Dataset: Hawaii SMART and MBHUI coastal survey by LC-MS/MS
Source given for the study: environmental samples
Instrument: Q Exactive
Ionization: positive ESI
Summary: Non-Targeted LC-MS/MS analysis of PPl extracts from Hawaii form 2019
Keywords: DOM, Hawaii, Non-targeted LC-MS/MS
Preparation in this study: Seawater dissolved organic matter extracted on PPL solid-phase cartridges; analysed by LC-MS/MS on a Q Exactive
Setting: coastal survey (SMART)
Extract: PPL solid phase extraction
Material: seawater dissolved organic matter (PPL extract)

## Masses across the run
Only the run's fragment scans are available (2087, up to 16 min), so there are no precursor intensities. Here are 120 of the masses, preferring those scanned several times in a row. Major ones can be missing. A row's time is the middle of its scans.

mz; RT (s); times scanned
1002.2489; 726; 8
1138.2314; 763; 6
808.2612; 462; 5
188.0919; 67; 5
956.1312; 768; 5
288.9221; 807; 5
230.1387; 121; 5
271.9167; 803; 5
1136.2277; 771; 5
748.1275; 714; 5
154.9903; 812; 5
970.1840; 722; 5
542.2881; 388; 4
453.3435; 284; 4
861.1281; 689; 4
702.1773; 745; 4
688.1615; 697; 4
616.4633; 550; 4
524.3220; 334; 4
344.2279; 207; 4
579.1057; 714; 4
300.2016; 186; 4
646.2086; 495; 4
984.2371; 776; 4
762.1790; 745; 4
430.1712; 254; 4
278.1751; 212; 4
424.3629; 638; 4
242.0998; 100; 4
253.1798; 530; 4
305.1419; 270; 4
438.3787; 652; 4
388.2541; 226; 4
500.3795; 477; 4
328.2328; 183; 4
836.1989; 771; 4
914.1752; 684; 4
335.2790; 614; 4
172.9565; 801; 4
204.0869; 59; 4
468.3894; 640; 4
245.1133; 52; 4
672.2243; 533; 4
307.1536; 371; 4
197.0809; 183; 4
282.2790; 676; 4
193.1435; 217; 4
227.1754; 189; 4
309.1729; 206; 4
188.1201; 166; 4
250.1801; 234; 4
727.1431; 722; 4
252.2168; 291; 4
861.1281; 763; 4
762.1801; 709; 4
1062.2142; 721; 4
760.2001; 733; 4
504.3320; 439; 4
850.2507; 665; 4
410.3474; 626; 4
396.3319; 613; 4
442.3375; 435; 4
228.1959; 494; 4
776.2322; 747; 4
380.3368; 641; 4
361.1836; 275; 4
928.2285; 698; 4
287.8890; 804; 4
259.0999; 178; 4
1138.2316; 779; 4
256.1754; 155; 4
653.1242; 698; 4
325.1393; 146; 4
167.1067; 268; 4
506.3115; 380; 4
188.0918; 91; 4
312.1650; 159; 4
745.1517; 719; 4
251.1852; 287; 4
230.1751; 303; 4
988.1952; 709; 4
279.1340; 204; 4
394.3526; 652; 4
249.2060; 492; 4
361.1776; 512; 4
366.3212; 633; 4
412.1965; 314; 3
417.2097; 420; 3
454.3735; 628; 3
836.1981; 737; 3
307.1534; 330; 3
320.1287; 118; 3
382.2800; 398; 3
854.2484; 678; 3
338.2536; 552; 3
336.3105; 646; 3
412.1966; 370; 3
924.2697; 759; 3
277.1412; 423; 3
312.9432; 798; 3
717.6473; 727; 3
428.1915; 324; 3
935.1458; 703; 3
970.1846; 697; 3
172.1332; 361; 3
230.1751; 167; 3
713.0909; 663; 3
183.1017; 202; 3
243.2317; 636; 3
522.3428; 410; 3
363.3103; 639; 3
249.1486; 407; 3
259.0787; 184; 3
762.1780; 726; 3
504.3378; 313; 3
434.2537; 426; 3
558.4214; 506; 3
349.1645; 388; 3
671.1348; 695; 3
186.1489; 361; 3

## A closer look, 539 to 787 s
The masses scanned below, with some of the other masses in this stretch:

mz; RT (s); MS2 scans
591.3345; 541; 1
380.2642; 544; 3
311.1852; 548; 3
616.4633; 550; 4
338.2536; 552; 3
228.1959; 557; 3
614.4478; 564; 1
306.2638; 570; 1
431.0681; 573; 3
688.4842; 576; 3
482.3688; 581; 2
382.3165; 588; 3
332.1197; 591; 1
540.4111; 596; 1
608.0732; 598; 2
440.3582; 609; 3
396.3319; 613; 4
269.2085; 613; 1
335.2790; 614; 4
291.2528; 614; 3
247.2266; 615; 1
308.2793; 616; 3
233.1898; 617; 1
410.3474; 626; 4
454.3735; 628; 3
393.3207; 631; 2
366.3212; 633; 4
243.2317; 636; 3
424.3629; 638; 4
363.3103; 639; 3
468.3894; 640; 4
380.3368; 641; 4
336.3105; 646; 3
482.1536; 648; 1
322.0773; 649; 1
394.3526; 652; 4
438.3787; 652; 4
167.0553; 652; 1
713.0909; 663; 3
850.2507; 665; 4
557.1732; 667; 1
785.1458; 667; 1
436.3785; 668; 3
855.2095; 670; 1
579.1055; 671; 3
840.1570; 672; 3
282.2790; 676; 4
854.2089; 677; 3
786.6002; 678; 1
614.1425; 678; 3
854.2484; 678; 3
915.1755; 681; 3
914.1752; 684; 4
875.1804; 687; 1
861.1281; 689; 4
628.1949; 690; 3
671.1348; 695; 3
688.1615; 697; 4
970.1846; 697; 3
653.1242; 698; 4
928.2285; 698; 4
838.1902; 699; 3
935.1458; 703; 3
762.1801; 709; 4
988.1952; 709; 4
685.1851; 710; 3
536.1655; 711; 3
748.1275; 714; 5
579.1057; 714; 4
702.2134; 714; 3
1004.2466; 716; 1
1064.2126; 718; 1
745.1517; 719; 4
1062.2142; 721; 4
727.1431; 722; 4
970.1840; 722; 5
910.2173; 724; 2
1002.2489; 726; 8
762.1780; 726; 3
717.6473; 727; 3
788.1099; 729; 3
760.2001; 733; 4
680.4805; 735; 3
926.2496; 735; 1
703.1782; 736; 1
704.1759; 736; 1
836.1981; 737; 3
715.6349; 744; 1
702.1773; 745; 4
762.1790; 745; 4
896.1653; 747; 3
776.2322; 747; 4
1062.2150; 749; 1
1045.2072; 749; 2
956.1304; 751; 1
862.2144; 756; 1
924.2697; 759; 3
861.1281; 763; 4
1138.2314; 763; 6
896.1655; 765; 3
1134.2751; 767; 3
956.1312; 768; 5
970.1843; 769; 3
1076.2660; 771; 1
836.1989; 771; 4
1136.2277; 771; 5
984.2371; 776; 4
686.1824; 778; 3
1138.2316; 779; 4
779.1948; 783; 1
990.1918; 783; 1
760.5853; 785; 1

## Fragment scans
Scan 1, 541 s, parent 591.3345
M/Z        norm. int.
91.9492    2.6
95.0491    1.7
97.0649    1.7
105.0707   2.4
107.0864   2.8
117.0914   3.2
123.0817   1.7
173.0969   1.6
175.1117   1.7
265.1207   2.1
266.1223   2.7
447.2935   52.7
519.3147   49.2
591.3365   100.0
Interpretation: Ion formula probably C27H52NaO12+. Confidence 0.68.
Peak formulas, by exact mass: 105.0707 C8H9+; 107.0864 C8H11+; 117.0914 C6H13O2+; 447.2935 C21H44NaO8+; 519.3147 C24H48NaO10+ loss of C3H4O2; 591.3365 C27H52NaO12+ precursor

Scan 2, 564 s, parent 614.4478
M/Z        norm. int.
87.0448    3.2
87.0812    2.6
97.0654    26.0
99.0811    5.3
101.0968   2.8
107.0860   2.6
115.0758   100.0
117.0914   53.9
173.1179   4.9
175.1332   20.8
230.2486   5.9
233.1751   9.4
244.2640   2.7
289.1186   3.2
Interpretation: C30H64NO11+; most likely C30H60O11 as [M+NH4]+. No structure assigned. Confidence 0.94. Likely class: Organooxygen compounds.
Peak formulas, by exact mass: 97.0654 C6H9O+; 99.0811 C6H11O+; 115.0758 C6H11O2+; 117.0914 C6H13O2+; 173.1179 C9H17O3+; 175.1332 C9H19O3+; 230.2486 C14H32NO+; 233.1751 C12H25O4+
Possible structures for C30H60O11 [M+NH4]+ (probability): CC(O)COC(C)COC(C)COC(C)COC(C)COC(C)COC(C)COC(C)COC(C)COCC1CO1 (in silico) 0.14; CC(CO)OCC(C)OCC(C)OCC(C)OCC(C)OCC(C)OCC(C)OCC(C)OCC(C)OCC1CO1 (in silico) 0.03; something else 0.83

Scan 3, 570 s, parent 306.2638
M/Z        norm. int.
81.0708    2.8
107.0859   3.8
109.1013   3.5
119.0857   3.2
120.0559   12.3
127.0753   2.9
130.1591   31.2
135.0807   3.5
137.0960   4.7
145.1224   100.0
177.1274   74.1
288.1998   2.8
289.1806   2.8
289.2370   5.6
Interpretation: Ion formula C16H36NO4+; adduct and structure open. Another ion of the same compound would help confirm this. Confidence 0.95.
Peak formulas, by exact mass: 130.1591 C8H20N+; 137.0960 C9H13O+; 145.1224 C8H17O2+

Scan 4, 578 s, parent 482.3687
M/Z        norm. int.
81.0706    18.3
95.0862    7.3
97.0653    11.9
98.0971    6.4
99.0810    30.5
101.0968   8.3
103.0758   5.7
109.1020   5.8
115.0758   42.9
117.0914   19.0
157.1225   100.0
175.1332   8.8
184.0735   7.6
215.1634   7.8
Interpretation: C24H52NO8+; most likely C24H48O8 as [M+NH4]+. No structure assigned. Confidence 0.93.
Peak formulas, by exact mass: 81.0706 C6H9+; 95.0862 C7H11+; 97.0653 C6H9O+; 99.0810 C6H11O+; 101.0968 C6H13O+; 103.0758 C5H11O2+; 109.1020 C8H13+; 115.0758 C6H11O2+; 117.0914 C6H13O2+; 157.1225 C9H17O2+; 175.1332 C9H19O3+

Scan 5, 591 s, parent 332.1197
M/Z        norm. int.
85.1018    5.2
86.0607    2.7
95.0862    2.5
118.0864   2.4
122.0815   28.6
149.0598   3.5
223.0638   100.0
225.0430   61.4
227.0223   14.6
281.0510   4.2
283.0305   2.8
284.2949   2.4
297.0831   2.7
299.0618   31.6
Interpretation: Reads as siloxane background ion. Confidence 0.95.

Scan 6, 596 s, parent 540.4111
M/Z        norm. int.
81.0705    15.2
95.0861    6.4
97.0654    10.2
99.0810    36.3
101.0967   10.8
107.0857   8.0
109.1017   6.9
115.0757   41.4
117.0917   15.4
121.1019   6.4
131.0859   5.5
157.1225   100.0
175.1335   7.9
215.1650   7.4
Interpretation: C27H58NO9+; most likely C27H54O9 as [M+NH4]+. No structure assigned. Confidence 0.93. Likely class: Organooxygen compounds.
Peak formulas, by exact mass: 81.0705 C6H9+; 95.0861 C7H11+; 97.0654 C6H9O+; 99.0810 C6H11O+; 101.0967 C6H13O+; 107.0857 C8H11+; 109.1017 C8H13+; 115.0757 C6H11O2+; 117.0917 C6H13O2+; 121.1019 C9H13+; 131.0859 C10H11+; 157.1225 C9H17O2+; 175.1335 C9H19O3+; 215.1650 C12H23O3+
Possible structures for C27H54O9 [M+NH4]+ (probability): C=CCOCC(C)OCC(C)OCC(C)OCC(C)OCC(C)OCC(C)OCC(C)OCC(C)O (in silico) 0.20; something else 0.80

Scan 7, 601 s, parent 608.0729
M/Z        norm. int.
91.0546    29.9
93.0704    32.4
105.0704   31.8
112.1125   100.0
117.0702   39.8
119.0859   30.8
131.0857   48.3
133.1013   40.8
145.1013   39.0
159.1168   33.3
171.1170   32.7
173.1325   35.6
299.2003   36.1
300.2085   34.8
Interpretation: Formula candidates: C21H22NO20+, score 0.59. Assuming C21H22NO20+: fragment formulas: 173.1325 C13H17+, 171.1170 C13H15+, 159.1168 C12H15+, 145.1013 C11H13+, 133.1013 C10H13+, 131.0857 C10H11+, 119.0859 C9H11+, 117.0702 C9H9+, 112.1125 C7H14N+, 105.0704 C8H9+, 93.0704 C7H9+, 91.0546 C7H7+.

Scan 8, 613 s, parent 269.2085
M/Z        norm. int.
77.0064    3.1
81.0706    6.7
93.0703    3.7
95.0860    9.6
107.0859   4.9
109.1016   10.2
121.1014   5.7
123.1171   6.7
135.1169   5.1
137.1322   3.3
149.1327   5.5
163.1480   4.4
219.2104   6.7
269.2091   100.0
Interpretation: No annotation.

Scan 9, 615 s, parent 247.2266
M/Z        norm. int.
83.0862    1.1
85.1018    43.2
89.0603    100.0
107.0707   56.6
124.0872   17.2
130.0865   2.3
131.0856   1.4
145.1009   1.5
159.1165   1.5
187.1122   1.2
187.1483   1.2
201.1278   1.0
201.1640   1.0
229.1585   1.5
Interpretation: Tentatively 2-(2-decoxyethoxy)ethanol, CCCCCCCCCCOCCOCCO or a related isomer (C14H30O3, [M+H]+). Confidence 0.61. Likely class: Organooxygen compounds.
Peak formulas, by exact mass: 85.1018 C6H13+; 107.0707 C4H11O3+

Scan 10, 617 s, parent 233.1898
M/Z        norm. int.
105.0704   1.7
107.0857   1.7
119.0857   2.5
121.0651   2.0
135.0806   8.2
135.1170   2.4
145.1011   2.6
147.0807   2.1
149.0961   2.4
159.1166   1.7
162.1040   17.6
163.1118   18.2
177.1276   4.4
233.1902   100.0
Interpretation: Ion formula C16H25O+; adduct and structure open. Confidence 1.00.
Peak formulas, by exact mass: 105.0704 C8H9+; 107.0857 C8H11+; 119.0857 C9H11+; 121.0651 C8H9O+; 135.0806 C9H11O+ loss of C7H14; 135.1170 C10H15+ loss of C6H10O; 145.1011 C11H13+ loss of C5H12O; 147.0807 C10H11O+ loss of C6H14; 149.0961 C10H13O+ loss of C6H12; 159.1166 C12H15+ loss of C4H10O; 162.1040 C11H14O+•; 163.1118 C11H15O+ loss of C5H10; 177.1276 C12H17O+ loss of C4H8; 233.1902 C16H25O+ precursor

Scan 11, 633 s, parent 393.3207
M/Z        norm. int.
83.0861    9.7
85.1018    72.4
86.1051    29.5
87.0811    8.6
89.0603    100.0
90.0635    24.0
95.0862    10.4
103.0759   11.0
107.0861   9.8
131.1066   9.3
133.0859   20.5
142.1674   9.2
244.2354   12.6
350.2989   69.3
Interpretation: Ion formula probably C21H45O6+. Confidence 0.65.
Peak formulas, by exact mass: 83.0861 C6H11+; 85.1018 C6H13+; 87.0811 C5H11O+; 95.0862 C7H11+; 103.0759 C5H11O2+; 107.0861 C8H11+; 131.1066 C7H15O2+
Possible structures for C21H44O6 [M+H]+ (probability): 2-[2-[2-[2-(2-undecoxyethoxy)ethoxy]ethoxy]ethoxy]ethanol, CCCCCCCCCCCOCCOCCOCCOCCOCCO 0.38; CCCCCCC(C)CCCOCCOCCOCCOCCOCCO 0.06; something else 0.56

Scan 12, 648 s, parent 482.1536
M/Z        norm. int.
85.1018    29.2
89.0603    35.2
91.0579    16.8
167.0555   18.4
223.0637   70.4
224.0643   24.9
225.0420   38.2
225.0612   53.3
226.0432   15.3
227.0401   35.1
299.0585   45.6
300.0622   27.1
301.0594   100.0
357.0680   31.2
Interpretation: Low-mass fragments fit 89.0603 C4H9O2+, 85.1018 C6H13+. Often a marker: 89.0603 (polyethylene glycol unit); isomers are possible.

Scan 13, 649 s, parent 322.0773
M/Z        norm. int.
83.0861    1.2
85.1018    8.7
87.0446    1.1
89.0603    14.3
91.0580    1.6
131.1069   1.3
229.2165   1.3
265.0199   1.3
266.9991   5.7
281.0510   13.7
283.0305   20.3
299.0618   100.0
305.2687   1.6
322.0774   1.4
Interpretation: Low-mass fragments fit 89.0603 C4H9O2+, 85.1018 C6H13+.

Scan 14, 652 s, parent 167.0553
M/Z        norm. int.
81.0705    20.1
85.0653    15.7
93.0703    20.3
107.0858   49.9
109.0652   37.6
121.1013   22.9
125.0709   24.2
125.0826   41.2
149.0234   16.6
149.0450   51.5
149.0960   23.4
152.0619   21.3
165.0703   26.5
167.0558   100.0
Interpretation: Neutral losses: H2O to 149.0450. Low-mass fragments fit 149.0450 C5H9O5+.

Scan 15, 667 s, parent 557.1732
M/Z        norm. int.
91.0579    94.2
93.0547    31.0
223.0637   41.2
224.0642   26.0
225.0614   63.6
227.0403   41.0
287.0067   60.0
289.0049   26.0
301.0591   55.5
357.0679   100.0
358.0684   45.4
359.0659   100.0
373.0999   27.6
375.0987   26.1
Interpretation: Low-mass fragments fit 93.0547 C3H9O3+.

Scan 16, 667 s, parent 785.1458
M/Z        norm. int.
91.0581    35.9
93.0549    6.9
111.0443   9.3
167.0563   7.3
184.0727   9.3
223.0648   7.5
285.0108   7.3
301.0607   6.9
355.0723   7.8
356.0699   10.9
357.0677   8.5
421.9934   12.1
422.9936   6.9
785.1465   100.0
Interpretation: Low-mass fragments fit 111.0443 C6H7O2+, 93.0549 C3H9O3+.

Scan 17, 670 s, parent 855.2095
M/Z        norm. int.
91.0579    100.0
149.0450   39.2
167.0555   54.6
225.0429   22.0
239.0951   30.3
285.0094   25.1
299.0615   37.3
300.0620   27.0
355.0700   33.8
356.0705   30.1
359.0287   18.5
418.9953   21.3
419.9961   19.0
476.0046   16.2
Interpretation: Low-mass fragments fit 149.0450 C5H9O5+.

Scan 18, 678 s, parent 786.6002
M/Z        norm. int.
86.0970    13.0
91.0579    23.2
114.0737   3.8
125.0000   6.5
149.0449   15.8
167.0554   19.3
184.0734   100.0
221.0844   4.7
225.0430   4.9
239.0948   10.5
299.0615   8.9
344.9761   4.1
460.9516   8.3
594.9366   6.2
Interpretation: [M+H]+ of PC 36:2, C44H84NO8P (rule-based lipid annotation). Only the total of carbons and double bonds is known.
Peak formulas, by exact mass: 86.0970 C5H12N+; 125.0000 C2H6O4P+; 149.0449 C5H9O5+; 184.0734 C5H15NO4P+; 239.0948 C15H13NO2+•

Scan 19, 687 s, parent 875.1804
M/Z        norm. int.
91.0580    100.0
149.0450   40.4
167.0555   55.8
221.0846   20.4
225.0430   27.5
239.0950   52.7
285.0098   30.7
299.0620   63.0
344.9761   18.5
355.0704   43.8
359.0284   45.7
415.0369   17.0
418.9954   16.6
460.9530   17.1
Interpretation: Reads as siloxane background ion. Confidence 0.69.

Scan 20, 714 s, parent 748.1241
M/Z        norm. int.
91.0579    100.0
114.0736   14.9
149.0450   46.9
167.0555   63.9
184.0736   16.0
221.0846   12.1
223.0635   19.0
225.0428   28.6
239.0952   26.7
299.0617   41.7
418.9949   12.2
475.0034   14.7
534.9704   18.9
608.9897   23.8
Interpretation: Reads as siloxane background ion. Confidence 0.95.

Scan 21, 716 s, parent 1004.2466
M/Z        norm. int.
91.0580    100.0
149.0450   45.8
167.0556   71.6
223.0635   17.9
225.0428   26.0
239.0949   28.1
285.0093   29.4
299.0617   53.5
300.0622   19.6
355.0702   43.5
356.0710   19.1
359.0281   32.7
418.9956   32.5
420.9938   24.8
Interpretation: Low-mass fragments fit 149.0450 C5H9O5+.

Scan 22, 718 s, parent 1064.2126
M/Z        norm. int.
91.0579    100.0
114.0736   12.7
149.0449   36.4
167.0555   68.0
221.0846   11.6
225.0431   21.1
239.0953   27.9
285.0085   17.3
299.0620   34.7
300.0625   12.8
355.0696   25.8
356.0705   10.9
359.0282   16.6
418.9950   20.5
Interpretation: Reads as siloxane background ion. Confidence 0.95.

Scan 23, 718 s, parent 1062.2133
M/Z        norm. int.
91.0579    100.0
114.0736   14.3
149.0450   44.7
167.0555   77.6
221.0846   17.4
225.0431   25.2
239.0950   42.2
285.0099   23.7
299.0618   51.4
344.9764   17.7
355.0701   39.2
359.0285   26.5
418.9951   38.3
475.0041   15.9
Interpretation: Reads as siloxane background ion. Confidence 0.95.

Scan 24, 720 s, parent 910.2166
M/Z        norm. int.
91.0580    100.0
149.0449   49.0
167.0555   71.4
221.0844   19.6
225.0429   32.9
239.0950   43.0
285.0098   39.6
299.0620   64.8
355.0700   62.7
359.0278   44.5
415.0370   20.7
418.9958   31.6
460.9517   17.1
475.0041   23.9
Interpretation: Reads as siloxane background ion. Confidence 0.95.

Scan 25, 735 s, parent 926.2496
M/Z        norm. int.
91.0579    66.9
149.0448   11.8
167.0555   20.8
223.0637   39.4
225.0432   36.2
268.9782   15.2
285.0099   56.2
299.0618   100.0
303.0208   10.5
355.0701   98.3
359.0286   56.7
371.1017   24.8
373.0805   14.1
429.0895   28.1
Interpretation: Reads as siloxane background ion. Confidence 0.95.

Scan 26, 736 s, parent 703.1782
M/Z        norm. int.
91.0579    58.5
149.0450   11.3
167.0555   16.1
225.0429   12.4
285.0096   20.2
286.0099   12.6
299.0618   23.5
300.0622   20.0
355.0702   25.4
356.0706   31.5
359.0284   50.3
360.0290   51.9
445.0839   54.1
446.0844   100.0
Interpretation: Low-mass fragments fit 149.0450 C5H9O5+.

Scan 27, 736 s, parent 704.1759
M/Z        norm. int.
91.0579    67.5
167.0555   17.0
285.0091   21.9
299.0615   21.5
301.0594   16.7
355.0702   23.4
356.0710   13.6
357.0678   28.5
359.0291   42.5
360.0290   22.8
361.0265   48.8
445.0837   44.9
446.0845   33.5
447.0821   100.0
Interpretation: Unknown.

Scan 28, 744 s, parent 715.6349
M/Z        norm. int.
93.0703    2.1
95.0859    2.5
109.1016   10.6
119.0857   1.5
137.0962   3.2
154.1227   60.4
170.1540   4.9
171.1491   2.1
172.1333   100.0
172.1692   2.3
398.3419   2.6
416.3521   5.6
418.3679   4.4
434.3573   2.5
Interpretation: Formula candidates: C45H83N2O4+, score 0.69. Assuming C45H83N2O4+: fragment formulas: 418.3679 C27H48NO2+, 416.3521 C27H46NO2+, 172.1333 C9H18NO2+, 170.1540 C10H20NO+, 154.1227 C9H16NO+, 109.1016 C8H13+.

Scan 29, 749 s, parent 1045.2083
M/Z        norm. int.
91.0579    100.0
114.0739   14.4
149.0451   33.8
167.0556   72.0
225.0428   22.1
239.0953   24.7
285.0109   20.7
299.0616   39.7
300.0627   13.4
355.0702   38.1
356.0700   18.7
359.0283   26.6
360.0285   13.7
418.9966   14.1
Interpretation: Low-mass fragments fit 149.0451 C5H9O5+.

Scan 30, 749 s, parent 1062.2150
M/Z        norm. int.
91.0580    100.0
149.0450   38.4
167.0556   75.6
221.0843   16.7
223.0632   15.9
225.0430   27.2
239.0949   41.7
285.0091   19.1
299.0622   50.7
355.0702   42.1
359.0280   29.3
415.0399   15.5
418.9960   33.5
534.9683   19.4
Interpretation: Reads as siloxane background ion. Confidence 0.95.

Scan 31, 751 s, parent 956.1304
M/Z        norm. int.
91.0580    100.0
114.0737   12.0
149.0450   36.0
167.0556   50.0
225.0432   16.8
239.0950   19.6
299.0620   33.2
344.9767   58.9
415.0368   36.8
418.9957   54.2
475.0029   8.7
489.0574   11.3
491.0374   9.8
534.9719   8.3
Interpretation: Low-mass fragments fit 149.0450 C5H9O5+.

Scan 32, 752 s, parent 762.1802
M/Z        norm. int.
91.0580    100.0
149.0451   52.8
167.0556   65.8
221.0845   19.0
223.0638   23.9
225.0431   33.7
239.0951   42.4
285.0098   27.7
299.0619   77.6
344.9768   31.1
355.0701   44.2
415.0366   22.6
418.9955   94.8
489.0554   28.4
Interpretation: Low-mass fragments fit 149.0451 C5H9O5+.

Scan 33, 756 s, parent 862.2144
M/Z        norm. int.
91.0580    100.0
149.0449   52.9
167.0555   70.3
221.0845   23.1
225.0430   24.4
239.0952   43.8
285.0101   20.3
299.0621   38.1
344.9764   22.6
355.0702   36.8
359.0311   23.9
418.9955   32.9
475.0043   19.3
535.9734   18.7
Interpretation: Low-mass fragments fit 149.0449 C5H9O5+.

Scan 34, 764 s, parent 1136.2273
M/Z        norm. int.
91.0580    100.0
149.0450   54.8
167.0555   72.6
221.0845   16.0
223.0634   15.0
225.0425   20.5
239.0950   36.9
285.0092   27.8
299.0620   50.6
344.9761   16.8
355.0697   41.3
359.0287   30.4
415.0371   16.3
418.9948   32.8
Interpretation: Reads as siloxane background ion. Confidence 0.95.

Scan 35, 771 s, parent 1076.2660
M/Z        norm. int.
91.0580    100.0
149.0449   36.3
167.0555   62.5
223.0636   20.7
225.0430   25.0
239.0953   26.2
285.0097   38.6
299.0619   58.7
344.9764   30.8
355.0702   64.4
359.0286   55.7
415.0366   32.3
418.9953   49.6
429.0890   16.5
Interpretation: Reads as siloxane background ion. Confidence 0.95.

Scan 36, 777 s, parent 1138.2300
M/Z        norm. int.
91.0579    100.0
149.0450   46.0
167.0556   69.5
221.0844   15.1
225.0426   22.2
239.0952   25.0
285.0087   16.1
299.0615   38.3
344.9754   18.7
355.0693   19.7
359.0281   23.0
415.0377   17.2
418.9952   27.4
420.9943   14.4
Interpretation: Reads as siloxane background ion. Confidence 0.95.

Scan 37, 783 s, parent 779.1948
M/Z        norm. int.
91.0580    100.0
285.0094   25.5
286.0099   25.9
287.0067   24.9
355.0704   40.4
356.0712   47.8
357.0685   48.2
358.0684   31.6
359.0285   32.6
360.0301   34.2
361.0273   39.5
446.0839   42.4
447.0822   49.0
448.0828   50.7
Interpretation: Unknown.

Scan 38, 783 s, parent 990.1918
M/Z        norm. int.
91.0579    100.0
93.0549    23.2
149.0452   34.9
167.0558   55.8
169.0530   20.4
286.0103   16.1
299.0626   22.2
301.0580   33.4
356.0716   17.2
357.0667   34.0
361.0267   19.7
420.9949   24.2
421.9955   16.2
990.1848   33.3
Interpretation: Low-mass fragments fit 149.0452 C5H9O5+, 93.0549 C3H9O3+.

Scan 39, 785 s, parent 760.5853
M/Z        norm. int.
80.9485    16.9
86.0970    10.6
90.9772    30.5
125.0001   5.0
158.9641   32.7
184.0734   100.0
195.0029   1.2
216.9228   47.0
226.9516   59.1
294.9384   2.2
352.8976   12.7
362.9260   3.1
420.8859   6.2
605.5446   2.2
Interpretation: Lipid: PC 34:1 (C42H82NO8P, [M+H]+). Only the total of carbons and double bonds is known.
Peak formulas, by exact mass: 86.0970 C5H12N+; 125.0001 C2H6O4P+; 184.0734 C5H15NO4P+

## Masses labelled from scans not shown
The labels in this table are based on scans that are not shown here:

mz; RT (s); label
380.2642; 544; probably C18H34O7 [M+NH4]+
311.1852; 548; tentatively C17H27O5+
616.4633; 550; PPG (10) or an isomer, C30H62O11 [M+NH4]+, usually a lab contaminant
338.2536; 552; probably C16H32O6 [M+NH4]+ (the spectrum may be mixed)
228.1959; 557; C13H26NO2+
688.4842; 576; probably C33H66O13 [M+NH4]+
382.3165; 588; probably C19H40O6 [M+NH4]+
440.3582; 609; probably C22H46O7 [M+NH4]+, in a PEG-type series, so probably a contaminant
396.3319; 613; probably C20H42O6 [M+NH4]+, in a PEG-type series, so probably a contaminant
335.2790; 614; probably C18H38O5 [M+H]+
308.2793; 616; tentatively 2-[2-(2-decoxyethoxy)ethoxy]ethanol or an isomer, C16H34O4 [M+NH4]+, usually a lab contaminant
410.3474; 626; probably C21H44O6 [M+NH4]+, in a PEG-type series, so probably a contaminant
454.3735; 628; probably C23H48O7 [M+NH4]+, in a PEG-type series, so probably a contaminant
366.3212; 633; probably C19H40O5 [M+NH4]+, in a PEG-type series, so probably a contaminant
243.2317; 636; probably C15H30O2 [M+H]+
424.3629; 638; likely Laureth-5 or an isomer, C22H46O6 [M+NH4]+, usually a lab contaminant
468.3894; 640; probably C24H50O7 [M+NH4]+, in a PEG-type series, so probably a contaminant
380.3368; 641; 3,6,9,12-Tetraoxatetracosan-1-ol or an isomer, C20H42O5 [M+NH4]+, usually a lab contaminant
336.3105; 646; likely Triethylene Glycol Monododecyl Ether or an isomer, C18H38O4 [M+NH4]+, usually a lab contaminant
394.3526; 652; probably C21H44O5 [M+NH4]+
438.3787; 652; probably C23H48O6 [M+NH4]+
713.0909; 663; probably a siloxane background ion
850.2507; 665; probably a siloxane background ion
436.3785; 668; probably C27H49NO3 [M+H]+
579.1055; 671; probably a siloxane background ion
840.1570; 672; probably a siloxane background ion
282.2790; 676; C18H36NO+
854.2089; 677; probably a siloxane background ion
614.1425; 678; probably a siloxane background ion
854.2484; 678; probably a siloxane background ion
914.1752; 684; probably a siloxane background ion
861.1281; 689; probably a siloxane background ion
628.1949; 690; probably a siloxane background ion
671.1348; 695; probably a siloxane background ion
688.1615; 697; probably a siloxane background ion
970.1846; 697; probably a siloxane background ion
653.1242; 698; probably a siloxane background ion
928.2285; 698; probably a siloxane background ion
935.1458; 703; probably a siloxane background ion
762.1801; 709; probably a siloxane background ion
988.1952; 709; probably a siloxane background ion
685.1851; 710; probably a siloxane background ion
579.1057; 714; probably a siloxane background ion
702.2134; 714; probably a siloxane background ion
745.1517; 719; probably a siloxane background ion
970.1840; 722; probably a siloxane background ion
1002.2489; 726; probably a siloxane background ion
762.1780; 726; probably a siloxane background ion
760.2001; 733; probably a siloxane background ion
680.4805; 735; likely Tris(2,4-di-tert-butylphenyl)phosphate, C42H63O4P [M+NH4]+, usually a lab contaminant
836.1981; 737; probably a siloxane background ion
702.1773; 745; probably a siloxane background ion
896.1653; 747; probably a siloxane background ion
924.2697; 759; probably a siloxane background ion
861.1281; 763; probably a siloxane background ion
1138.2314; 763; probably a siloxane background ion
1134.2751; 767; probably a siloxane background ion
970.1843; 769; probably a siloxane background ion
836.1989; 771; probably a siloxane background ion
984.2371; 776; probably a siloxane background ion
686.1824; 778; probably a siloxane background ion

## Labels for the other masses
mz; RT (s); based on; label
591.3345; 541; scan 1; tentatively C27H52NaO12+
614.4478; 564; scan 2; probably C30H60O11 [M+NH4]+
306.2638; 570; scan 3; probably C16H36NO4+
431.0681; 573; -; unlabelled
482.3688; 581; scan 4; probably C24H48O8 [M+NH4]+
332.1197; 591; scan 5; probably a siloxane background ion
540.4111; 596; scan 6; probably C27H54O9 [M+NH4]+
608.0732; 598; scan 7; unlabelled
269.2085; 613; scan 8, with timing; probably [M+Na]+ of the molecule that gives 247.2266 (tentatively 2-(2-decoxyethoxy)ethanol or an isomer), usually a lab contaminant
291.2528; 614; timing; probably [M+H]+ of the molecule that gives 308.2793 (tentatively 2-[2-(2-decoxyethoxy)ethoxy]ethanol or an isomer), usually a lab contaminant
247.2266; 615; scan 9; tentatively 2-(2-decoxyethoxy)ethanol or an isomer, C14H30O3 [M+H]+, usually a lab contaminant
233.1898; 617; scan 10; C16H25O+
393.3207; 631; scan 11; tentatively C21H45O6+
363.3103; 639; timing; probably [M+H]+ of the molecule that gives 380.3368 (3,6,9,12-Tetraoxatetracosan-1-ol or an isomer), usually a lab contaminant
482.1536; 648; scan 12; unlabelled
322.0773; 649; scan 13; unlabelled
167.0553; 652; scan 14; unlabelled
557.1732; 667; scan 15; unlabelled
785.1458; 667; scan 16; unlabelled
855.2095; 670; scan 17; unlabelled
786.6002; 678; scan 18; PC 36:2, C44H84NO8P [M+H]+
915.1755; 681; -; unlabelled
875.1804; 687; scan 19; probably a siloxane background ion
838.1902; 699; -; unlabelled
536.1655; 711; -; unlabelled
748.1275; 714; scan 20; probably a siloxane background ion
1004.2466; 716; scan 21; unlabelled
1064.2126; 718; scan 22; probably a siloxane background ion
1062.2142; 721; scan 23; probably a siloxane background ion
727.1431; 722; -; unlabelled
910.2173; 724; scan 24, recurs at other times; probably a siloxane background ion (perhaps background, or a peak's tail)
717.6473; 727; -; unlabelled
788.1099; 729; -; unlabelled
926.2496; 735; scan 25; probably a siloxane background ion
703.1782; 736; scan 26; unlabelled
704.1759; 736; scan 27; unlabelled
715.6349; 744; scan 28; unlabelled
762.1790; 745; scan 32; unlabelled
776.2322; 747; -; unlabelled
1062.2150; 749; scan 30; probably a siloxane background ion
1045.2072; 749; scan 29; unlabelled
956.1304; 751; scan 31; unlabelled
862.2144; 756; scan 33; unlabelled
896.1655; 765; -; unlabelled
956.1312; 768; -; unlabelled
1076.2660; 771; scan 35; probably a siloxane background ion
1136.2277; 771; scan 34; probably a siloxane background ion
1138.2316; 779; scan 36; probably a siloxane background ion
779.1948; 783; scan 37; unlabelled
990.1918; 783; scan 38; unlabelled
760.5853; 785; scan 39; PC 34:1, C42H82NO8P [M+H]+

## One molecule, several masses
- At 615 s, 2 masses probably come from one molecule, tentatively 2-(2-decoxyethoxy)ethanol or an isomer (C14H30O3), usually a lab contaminant: 247.2266 [M+H]+ and 269.2085 [M+Na]+.
- At 616 s, 2 masses probably come from one molecule, tentatively 2-[2-(2-decoxyethoxy)ethoxy]ethanol or an isomer (C16H34O4), usually a lab contaminant: 308.2793 [M+NH4]+ and 291.2528 [M+H]+.
- At 641 s, 2 masses probably come from one molecule, 3,6,9,12-Tetraoxatetracosan-1-ol or an isomer (C20H42O5), usually a lab contaminant: 380.3368 [M+NH4]+ and 363.3103 [M+H]+.